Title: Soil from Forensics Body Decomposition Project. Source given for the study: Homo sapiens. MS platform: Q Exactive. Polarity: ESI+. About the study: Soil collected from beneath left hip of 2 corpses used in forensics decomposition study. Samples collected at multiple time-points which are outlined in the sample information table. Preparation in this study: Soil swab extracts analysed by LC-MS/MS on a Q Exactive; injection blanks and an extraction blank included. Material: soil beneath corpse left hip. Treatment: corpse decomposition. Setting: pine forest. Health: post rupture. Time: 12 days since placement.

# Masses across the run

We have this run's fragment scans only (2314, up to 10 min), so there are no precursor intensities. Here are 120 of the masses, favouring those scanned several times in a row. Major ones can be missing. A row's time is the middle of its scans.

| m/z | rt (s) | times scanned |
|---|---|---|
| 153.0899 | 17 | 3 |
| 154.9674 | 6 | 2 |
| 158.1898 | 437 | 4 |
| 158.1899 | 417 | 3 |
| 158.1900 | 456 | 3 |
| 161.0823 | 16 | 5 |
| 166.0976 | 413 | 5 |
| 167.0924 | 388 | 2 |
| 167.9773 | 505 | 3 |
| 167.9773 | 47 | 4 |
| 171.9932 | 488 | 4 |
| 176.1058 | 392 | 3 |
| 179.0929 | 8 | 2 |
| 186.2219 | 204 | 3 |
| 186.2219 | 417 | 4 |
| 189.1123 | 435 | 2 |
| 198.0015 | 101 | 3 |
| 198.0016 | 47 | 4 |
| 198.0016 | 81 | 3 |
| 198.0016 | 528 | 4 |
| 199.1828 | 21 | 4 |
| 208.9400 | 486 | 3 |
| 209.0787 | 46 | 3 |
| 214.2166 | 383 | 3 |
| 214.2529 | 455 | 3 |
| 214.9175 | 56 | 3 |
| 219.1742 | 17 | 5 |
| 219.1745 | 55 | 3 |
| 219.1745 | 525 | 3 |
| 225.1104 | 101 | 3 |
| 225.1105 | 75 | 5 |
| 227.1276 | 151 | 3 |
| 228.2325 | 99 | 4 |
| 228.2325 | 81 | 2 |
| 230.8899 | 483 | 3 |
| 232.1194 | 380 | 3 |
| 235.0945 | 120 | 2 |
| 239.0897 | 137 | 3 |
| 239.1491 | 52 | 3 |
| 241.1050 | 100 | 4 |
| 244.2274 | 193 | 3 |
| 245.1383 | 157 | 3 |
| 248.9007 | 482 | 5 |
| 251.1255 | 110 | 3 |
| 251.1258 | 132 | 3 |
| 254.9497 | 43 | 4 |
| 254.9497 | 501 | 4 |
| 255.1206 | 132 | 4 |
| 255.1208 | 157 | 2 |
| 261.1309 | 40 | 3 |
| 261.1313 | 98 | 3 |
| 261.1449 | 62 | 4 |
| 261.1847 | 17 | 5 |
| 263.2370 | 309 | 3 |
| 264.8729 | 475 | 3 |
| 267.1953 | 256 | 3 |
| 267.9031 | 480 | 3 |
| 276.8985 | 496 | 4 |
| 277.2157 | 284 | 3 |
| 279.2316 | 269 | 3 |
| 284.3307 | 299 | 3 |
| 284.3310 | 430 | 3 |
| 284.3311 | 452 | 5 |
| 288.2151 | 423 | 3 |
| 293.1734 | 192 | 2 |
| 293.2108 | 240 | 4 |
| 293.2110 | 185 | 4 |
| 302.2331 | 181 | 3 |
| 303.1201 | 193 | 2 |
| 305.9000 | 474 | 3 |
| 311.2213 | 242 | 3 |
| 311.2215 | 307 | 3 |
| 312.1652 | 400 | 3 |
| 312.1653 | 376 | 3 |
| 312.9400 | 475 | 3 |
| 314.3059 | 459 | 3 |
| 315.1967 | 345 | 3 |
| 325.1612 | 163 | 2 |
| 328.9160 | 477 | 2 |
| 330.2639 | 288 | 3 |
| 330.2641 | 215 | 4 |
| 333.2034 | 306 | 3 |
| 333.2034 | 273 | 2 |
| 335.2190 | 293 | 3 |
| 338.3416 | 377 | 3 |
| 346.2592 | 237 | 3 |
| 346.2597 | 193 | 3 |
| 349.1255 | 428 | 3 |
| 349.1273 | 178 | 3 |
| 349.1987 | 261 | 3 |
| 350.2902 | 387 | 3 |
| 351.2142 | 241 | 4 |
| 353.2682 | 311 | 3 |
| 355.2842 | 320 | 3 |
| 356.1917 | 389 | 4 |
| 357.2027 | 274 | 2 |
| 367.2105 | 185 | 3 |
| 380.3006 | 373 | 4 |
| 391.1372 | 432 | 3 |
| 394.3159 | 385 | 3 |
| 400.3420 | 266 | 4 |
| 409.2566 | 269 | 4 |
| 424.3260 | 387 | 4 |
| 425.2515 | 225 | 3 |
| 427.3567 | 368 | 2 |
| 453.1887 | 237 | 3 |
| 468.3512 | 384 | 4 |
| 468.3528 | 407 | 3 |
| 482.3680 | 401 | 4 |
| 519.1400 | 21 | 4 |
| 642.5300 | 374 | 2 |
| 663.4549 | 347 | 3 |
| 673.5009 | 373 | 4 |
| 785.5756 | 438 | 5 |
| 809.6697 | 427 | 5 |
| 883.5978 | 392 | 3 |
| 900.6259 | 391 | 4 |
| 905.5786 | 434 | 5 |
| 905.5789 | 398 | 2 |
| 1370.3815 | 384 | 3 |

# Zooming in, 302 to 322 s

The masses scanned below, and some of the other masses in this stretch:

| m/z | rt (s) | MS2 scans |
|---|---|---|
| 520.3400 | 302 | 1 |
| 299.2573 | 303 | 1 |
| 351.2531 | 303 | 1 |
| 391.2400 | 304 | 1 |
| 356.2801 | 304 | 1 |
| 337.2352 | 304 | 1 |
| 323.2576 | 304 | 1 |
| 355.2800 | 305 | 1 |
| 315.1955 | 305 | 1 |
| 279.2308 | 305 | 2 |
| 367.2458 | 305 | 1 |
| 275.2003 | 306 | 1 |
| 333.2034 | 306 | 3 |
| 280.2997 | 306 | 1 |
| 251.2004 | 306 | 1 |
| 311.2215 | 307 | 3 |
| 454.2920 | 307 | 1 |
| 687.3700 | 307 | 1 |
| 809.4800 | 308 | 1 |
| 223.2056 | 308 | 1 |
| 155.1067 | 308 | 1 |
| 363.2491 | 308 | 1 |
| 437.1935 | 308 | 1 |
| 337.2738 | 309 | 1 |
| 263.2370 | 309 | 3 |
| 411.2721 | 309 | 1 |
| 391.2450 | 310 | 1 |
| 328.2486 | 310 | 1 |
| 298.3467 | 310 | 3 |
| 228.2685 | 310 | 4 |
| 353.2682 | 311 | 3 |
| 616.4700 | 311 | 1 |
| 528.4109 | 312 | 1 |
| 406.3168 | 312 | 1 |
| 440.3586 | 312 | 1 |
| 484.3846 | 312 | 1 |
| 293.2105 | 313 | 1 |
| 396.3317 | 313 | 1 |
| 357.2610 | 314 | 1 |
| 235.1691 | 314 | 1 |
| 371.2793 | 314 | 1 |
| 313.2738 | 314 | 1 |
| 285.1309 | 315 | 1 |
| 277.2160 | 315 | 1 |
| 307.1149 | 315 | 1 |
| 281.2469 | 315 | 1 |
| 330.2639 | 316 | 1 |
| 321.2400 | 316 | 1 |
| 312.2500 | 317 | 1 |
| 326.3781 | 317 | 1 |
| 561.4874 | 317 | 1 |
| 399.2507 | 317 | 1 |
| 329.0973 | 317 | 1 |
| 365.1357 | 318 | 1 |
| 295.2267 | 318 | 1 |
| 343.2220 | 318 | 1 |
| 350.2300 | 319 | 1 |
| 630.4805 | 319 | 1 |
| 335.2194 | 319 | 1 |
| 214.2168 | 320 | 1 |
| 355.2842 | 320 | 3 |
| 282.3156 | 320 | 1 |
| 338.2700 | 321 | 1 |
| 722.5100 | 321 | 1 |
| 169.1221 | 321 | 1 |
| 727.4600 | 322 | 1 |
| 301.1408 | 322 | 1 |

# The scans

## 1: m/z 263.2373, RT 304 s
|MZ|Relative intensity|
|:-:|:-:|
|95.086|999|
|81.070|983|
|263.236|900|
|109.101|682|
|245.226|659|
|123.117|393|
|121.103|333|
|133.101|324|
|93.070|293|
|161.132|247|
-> Composition C18H31O+; not identified further. Likely class: Fatty Acyls.
Annotated peaks:
  81.070 C6H9+ loss of C12H22O
  93.070 C7H9+ loss of C11H22O
  95.086 C7H11+ loss of C11H20O
  109.101 C8H13+ loss of C10H18O
  123.117 C9H15+ loss of C9H16O
  133.101 C10H13+ loss of C8H18O
  161.132 C12H17+ loss of C6H14O
  245.226 C18H29+ loss of H2O
  263.236 precursor

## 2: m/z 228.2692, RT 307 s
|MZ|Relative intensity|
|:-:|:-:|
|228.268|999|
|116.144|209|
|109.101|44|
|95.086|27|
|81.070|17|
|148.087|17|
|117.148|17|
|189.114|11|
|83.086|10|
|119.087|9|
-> Composition C15H34N+; not identified further. Likely class: Organonitrogen compounds. A better scan would help confirm this.
Annotated peaks:
  83.086 C6H11+
  116.144 C7H18N+ loss of C8H16
  228.268 precursor

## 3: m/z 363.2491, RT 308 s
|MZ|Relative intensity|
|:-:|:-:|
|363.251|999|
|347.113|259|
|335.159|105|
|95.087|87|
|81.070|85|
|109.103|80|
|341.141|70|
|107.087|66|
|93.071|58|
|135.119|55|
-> Low-mass fragments fit 81.070 C6H9+. No formula scored well. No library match.

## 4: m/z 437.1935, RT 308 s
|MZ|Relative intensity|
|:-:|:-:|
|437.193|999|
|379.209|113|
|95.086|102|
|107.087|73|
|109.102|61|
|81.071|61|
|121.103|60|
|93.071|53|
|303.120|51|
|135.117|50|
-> Best ion formula, uncertain: C24H30NaO6+. A better scan would help confirm this.

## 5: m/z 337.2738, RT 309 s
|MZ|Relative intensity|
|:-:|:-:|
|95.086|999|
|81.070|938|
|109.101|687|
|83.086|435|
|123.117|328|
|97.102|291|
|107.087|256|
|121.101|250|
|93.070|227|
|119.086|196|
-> Ranked ion formulas (unconfirmed): C21H37O3+, score 0.74. Under C21H37O3+: assigned product ions: 123.117 C9H15+, 119.086 C9H11+, 109.101 C8H13+, 97.102 C7H13+, 95.086 C7H11+, 93.070 C7H9+, 83.086 C6H11+, 81.070 C6H9+. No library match.

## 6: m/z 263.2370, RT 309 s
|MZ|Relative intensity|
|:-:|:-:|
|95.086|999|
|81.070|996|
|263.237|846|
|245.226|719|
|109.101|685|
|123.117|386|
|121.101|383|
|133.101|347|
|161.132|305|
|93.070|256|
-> Composition C18H31O+; not identified further. Likely class: Fatty Acyls.
Annotated peaks:
  81.070 C6H9+ loss of C12H22O
  93.070 C7H9+ loss of C11H22O
  95.086 C7H11+ loss of C11H20O
  109.101 C8H13+ loss of C10H18O
  123.117 C9H15+ loss of C9H16O
  133.101 C10H13+ loss of C8H18O
  161.132 C12H17+ loss of C6H14O
  245.226 C18H29+ loss of H2O
  263.237 precursor

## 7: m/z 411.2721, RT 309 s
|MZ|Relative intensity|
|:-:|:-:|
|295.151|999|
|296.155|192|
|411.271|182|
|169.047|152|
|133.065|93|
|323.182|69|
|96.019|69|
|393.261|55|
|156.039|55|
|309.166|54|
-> C21H40NaO6+; most likely C21H40O6 as [M+Na]+. No structure assigned. This ion alone may not settle the call.
Annotated peaks:
  133.065 C9H9O+
  169.047 C6H10NaO4+
  295.151 C14H24NaO5+ loss of C7H16O
  309.166 C15H26NaO5+ loss of C6H14O
  323.182 C16H28NaO5+ loss of C5H12O
  393.261 C21H38NaO5+ loss of H2O
  411.271 precursor

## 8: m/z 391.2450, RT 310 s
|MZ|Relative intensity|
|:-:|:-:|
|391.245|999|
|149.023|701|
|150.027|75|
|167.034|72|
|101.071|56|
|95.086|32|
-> Best ion formula, uncertain: C21H36NaO5+.
Annotated peaks:
  95.086 C7H11+
  149.023 C8H5O3+
  167.034 C8H7O4+
  391.245 precursor

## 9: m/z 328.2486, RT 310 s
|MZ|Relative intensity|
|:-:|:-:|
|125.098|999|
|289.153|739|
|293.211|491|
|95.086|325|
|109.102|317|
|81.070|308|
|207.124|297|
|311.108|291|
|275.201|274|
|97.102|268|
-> Best ion formula, uncertain: C18H34NO4+.

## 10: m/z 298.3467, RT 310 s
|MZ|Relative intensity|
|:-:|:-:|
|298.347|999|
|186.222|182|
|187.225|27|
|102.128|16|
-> Composition C20H44N+; not identified further. Likely class: Organonitrogen compounds.
Annotated peaks:
  102.128 C6H16N+ loss of C14H28
  186.222 C12H28N+ loss of C8H16
  298.347 precursor

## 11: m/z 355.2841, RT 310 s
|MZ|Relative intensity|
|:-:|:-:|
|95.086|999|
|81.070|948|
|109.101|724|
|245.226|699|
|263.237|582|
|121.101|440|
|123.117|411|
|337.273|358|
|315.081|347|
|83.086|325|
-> C21H39O4+; most likely C21H38O4 as [M+H]+. No structure assigned.
Annotated peaks:
  81.070 C6H9+
  83.086 C6H11+
  95.086 C7H11+
  109.101 C8H13+
  123.117 C9H15+
  245.226 C18H29+
  263.237 C18H31O+ loss of C3H8O3
  337.273 C21H37O3+ loss of H2O

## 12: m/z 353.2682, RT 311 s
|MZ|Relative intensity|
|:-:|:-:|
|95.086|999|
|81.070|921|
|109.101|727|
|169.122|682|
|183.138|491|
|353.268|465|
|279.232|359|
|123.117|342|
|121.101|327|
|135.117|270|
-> Composition C21H37O4+; not identified further.
Annotated peaks:
  81.070 C6H9+
  95.086 C7H11+
  109.101 C8H13+
  123.117 C9H15+
  135.117 C10H15+
  169.122 C10H17O2+ loss of C11H20O2
  183.138 C11H19O2+ loss of C10H18O2
  279.232 C18H31O2+ loss of C3H6O2
  353.268 precursor

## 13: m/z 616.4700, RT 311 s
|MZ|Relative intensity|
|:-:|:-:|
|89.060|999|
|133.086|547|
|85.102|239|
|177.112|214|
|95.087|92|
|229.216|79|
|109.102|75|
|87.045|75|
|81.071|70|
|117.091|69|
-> Low-mass fragments fit 109.102 C8H13+, 89.060 C4H9O2+, 85.102 C6H13+, 81.071 C6H9+. Often a marker: 89.060 (polyethylene glycol unit); isomers are possible. No formula scored well. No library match.

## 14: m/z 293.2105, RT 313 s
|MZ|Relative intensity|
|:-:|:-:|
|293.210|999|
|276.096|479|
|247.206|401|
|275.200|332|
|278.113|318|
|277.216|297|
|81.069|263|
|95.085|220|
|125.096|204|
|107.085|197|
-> Composition C18H29O3+; not identified further.
Annotated peaks:
  81.069 C6H9+
  125.096 C8H13O+ loss of C10H16O2
  247.206 C17H27O+ loss of CH2O2
  275.200 C18H27O2+ loss of H2O
  293.210 precursor

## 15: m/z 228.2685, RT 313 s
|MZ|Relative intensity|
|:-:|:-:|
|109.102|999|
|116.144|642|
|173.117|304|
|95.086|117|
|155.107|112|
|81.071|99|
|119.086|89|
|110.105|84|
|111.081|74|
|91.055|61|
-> Low-mass fragments fit 116.144 C7H18N+. No formula scored well. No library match.

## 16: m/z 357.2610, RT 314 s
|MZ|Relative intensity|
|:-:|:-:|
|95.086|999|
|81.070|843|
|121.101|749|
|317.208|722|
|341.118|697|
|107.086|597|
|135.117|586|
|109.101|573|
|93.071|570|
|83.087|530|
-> Low-mass fragments fit 135.117 C10H15+, 109.101 C8H13+, 107.086 C8H11+, 95.086 C7H11+, 81.070 C6H9+. No formula scored well. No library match.

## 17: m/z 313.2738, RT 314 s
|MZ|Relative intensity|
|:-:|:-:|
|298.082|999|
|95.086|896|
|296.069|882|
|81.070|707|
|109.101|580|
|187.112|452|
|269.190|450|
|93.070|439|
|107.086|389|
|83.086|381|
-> Low-mass fragments fit 109.101 C8H13+, 107.086 C8H11+, 95.086 C7H11+, 93.070 C7H9+, 83.086 C6H11+, 81.070 C6H9+. No formula scored well. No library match.

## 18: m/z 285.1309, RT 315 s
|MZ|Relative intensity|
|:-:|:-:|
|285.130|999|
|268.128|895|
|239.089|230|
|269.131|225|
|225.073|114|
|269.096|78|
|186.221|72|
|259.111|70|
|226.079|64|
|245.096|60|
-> Mass differences fit C2H6O to 239.089. Ranked ion formulas (unconfirmed): C9H21N2O8+, score 0.21. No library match.

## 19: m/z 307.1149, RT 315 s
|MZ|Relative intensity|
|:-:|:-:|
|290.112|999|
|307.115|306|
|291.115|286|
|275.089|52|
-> Ranked ion formulas (unconfirmed): C20H19OS+, score 0.21. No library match.

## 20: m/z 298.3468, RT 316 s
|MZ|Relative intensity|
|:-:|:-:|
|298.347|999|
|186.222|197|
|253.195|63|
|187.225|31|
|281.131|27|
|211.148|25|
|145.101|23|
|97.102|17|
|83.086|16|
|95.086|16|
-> Composition C20H44N+; not identified further. Likely class: Organonitrogen compounds.
Annotated peaks:
  83.086 C6H11+
  97.102 C7H13+
  186.222 C12H28N+ loss of C8H16
  298.347 precursor

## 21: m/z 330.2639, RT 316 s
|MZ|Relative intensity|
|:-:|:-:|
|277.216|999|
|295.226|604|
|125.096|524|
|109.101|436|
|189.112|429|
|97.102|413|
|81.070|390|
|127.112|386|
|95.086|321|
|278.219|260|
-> C18H36NO4+; most likely C18H32O4 as [M+NH4]+. No structure assigned.
Annotated peaks:
  81.070 C6H9+
  95.086 C7H11+
  97.102 C7H13+
  109.101 C8H13+
  125.096 C8H13O+
  127.112 C8H15O+
  189.112 C9H17O4+ loss of C9H19N
  277.216 C18H29O2+ loss of 2 H2O + NH3
  295.226 C18H31O3+ loss of H2O + NH3

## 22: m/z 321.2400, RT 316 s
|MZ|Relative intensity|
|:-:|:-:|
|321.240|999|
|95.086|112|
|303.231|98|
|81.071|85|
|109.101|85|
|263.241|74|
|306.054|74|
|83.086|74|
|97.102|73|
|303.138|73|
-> Best ion formula, uncertain: C18H34NaO3+. A better scan would help confirm this.
Annotated peaks:
  81.071 C6H9+
  83.086 C6H11+
  95.086 C7H11+
  97.102 C7H13+
  109.101 C8H13+
  303.231 C18H32NaO2+ loss of H2O
  321.240 precursor

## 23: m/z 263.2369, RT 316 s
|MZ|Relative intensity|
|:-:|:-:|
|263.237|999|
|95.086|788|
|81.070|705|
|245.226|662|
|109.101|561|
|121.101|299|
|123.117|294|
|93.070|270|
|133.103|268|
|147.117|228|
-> Composition C18H31O+; not identified further. Likely class: Fatty Acyls.
Annotated peaks:
  81.070 C6H9+ loss of C12H22O
  93.070 C7H9+ loss of C11H22O
  95.086 C7H11+ loss of C11H20O
  109.101 C8H13+ loss of C10H18O
  123.117 C9H15+ loss of C9H16O
  147.117 C11H15+ loss of C7H16O
  245.226 C18H29+ loss of H2O
  263.237 precursor

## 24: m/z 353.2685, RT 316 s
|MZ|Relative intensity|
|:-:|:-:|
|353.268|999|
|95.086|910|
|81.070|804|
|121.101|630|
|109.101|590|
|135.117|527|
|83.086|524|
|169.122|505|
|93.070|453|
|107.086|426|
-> Composition C21H37O4+; not identified further.
Annotated peaks:
  81.070 C6H9+
  83.086 C6H11+
  93.070 C7H9+
  95.086 C7H11+
  107.086 C8H11+
  109.101 C8H13+
  135.117 C10H15+
  169.122 C10H17O2+ loss of C11H20O2
  353.268 precursor

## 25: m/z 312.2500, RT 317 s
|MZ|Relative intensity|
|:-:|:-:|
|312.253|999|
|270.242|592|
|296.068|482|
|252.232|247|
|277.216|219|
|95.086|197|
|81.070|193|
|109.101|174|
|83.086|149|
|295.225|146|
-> Mass differences fit NH3 to 295.225. Low-mass fragments fit 109.101 C8H13+, 95.086 C7H11+, 83.086 C6H11+, 81.070 C6H9+. No formula scored well. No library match.

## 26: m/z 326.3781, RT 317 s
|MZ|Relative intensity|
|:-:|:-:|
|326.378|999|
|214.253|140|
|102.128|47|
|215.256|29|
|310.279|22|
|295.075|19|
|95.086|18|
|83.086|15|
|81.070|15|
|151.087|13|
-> Best ion formula, uncertain: C22H48N+. The call may need more than this one scan.
Annotated peaks:
  83.086 C6H11+
  102.128 C6H16N+
  214.253 C14H32N+ loss of C8H16
  326.378 precursor

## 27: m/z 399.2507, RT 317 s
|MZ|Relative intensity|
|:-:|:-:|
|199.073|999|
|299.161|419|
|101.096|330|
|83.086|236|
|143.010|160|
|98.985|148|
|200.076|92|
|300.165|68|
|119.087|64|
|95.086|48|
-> Comes out with scan 11, and the two masses fit one molecule, C21H38O4, as [M+H]+ there and [M+2Na-H]+ here. Without that clue: [M+H]+ of C18H39O7P. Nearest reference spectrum Tri(butoxyethyl)phosphate, CCCCOCCOP(=O)(OCCOCCCC)OCCOCCCC; the fit is partial, so an isomer is as likely. Class: Organic phosphoric acids and derivatives.
Annotated peaks:
  83.086 C6H11+
  98.985 H4O4P+
  101.096 C6H13O+
  143.010 C2H8O5P+
  199.073 C6H16O5P+
  299.161 C12H28O6P+ loss of C6H12O

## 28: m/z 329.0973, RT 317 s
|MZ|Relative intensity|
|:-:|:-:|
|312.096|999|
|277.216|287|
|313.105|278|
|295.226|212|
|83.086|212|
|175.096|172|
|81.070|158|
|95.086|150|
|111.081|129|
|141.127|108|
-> Low-mass fragments fit 95.086 C7H11+, 83.086 C6H11+, 81.070 C6H9+. Ranked ion formulas (unconfirmed): C13H17N2O8+, score 0.16. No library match.

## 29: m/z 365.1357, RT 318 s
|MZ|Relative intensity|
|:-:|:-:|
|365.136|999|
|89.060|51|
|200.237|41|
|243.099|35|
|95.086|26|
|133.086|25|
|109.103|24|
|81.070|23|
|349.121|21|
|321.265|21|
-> Best ion formula, uncertain: C20H22NaO5+.

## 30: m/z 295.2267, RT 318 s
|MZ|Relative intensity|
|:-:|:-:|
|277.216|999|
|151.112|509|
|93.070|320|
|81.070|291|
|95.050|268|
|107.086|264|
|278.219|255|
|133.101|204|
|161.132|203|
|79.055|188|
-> Composition C18H31O3+; not identified further. Likely class: Fatty Acyls.
Annotated peaks:
  79.055 C6H7+
  81.070 C6H9+
  93.070 C7H9+
  95.050 C6H7O+
  107.086 C8H11+ loss of C10H20O3
  133.101 C10H13+ loss of C8H18O3
  151.112 C10H15O+ loss of C8H16O2
  161.132 C12H17+ loss of C6H14O3
  277.216 C18H29O2+ loss of H2O

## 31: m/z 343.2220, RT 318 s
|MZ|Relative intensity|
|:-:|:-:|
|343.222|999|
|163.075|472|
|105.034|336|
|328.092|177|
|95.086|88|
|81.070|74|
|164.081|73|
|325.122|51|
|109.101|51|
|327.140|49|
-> Low-mass fragments fit 109.101 C8H13+, 95.086 C7H11+, 81.070 C6H9+. No formula scored well. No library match.

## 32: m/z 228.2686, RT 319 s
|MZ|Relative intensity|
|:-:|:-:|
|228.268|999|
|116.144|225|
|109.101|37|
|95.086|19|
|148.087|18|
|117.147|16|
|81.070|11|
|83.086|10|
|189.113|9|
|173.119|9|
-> Composition C15H34N+; not identified further. Likely class: Organonitrogen compounds.
Annotated peaks:
  83.086 C6H11+
  116.144 C7H18N+ loss of C8H16
  228.268 precursor

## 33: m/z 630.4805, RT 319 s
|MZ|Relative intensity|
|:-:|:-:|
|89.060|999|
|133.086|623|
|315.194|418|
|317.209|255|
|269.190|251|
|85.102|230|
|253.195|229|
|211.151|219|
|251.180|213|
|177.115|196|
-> Best ion formula, uncertain: C31H68NO11+. A better scan would help confirm this.
Ranked candidates for C31H64O11 [M+NH4]+:
  CCCCCCCCCCCOCCOCCOCCOCCOCCOCCOCCOCCOCCOCCO: 0.28
  CCCCCCCCCCOCC(C)OCCOCCOCCOCCOCCOCCOCCOCCOCCO (in silico): 0.03
  something else: 0.69
Annotated peaks:
  85.102 C6H13+
  89.060 C4H9O2+
  133.086 C6H13O3+
  177.115 C11H15NO+•
  251.180 C19H23+
  253.195 C19H25+
  269.190 C19H25O+

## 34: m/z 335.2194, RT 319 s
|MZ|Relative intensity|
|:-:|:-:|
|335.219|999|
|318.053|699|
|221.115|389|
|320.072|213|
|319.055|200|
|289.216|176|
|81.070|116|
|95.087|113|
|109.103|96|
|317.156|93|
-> Elutes with scan 21, and together they fit one molecule, C18H32O4, as [M+NH4]+ there and [M+Na]+ here. That would make the ion C18H32NaO4+.

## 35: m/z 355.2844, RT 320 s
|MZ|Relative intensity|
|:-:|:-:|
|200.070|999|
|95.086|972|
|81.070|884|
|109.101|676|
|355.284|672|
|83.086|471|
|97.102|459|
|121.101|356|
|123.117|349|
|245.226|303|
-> Composition C21H39O4+; not identified further.
Annotated peaks:
  81.070 C6H9+
  83.086 C6H11+
  95.086 C7H11+
  97.102 C7H13+
  109.101 C8H13+
  123.117 C9H15+
  245.226 C18H29+
  355.284 precursor

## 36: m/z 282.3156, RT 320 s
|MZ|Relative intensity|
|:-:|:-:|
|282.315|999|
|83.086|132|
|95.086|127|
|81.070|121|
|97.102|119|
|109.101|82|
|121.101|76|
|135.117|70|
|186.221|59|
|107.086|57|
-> Ranked ion formulas (unconfirmed): C19H40N+, score 0.71. The first would be C19H39N as [M+H]+. Under C19H40N+: fragments: 186.221 C12H28N+, 109.101 C8H13+, 97.102 C7H13+, 95.086 C7H11+, 83.086 C6H11+, 81.070 C6H9+. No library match.

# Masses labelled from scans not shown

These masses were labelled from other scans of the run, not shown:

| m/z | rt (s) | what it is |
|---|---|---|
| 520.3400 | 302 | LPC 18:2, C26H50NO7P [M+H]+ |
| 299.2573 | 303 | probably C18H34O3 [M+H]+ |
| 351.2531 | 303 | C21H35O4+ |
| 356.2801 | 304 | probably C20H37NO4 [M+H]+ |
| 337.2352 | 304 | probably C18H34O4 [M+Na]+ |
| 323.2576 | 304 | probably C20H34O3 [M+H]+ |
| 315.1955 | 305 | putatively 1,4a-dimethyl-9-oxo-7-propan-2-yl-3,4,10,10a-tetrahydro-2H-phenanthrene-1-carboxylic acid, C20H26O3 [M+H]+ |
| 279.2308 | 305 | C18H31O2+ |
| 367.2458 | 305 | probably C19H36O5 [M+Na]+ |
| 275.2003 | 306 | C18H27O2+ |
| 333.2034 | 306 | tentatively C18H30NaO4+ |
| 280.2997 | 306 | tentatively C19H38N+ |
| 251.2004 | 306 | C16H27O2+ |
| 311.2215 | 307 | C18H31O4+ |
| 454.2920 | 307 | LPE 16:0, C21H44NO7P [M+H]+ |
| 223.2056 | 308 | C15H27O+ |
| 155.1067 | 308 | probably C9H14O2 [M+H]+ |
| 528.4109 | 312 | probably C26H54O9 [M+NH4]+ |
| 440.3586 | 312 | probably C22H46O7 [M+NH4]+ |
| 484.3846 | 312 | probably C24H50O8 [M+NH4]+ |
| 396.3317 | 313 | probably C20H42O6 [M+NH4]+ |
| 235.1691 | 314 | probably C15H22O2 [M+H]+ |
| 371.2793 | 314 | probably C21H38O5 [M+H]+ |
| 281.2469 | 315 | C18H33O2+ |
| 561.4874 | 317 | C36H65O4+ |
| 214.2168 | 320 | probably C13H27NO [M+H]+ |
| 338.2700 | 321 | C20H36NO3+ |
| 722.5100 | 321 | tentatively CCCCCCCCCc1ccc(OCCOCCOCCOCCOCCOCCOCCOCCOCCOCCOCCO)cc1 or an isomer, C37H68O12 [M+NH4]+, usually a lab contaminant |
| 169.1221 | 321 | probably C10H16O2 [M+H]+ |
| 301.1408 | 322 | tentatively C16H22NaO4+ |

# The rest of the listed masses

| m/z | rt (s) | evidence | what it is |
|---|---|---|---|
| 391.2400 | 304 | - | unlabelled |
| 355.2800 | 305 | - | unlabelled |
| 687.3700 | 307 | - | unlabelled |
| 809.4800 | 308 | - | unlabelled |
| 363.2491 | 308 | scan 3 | unlabelled |
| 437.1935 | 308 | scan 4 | tentatively C24H30NaO6+ |
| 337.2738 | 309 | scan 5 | unlabelled |
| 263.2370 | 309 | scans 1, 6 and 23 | C18H31O+ |
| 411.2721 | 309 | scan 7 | probably C21H40O6 [M+Na]+ |
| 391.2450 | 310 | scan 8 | tentatively C21H36NaO5+ |
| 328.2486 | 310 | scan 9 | tentatively C18H34NO4+ |
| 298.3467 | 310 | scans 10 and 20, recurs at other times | C20H44N+ (perhaps background, or a peak's tail) |
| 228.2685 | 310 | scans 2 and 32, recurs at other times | probably C15H34N+ (perhaps background, or a peak's tail) |
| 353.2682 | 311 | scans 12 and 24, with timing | probably [M+H-H2O]+ of the molecule that gives 371.2793 (C21H38O5) |
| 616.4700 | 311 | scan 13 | unlabelled |
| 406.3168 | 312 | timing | probably [M+NH4]+ of the molecule that gives 411.2721 (C21H40O6) |
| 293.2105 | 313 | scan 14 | C18H29O3+ |
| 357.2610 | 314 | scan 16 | unlabelled |
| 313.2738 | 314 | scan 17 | unlabelled |
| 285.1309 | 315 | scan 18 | unlabelled |
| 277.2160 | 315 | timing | probably [M+H-2H2O]+ of the molecule that gives 330.2639 (C18H32O4) |
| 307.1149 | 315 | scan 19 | unlabelled |
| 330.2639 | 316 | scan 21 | probably C18H32O4 [M+NH4]+ |
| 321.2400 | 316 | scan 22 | tentatively C18H34NaO3+ |
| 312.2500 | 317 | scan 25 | unlabelled |
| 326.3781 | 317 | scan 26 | tentatively C22H48N+ |
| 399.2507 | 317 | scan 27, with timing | tentatively Tri(butoxyethyl)phosphate or an isomer, C18H39O7P [M+H]+, usually a lab contaminant, though it may just be [M+2Na-H]+ of the molecule that gives 355.2842 (C21H38O4) |
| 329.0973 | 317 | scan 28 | unlabelled |
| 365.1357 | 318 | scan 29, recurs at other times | tentatively C20H22NaO5+ (perhaps background, or a peak's tail) |
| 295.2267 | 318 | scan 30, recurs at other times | C18H31O3+ (perhaps background, or a peak's tail) |
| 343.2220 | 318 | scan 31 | unlabelled |
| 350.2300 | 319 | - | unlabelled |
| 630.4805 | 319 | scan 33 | tentatively C31H68NO11+ |
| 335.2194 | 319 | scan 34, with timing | probably [M+Na]+ of the molecule that gives 330.2639 (C18H32O4) |
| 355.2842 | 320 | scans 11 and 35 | probably C21H38O4 [M+H]+ |
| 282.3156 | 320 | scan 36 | unlabelled |
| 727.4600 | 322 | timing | probably [M+Na]+ of the molecule that gives 722.5100 (C37H68O12), usually a lab contaminant |

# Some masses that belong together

- At 309 s, 2 masses probably come from one molecule, C21H40O6: 411.2721 [M+Na]+ and 406.3168 [M+NH4]+.
- At 314 s, 2 masses probably come from one molecule, C21H38O5: 371.2793 [M+H]+ and 353.2682 [M+H-H2O]+.
- At 316 s, 3 masses probably come from one molecule, C18H32O4: 330.2639 [M+NH4]+, 335.2194 [M+Na]+ and 277.2160 [M+H-2H2O]+.
- At 321 s, 2 masses probably come from one molecule, tentatively CCCCCCCCCc1ccc(OCCOCCOCCOCCOCCOCCOCCOCCOCCOCCOCCO)cc1 or an isomer (C37H68O12), usually a lab contaminant: 722.5100 [M+NH4]+ and 727.4600 [M+Na]+.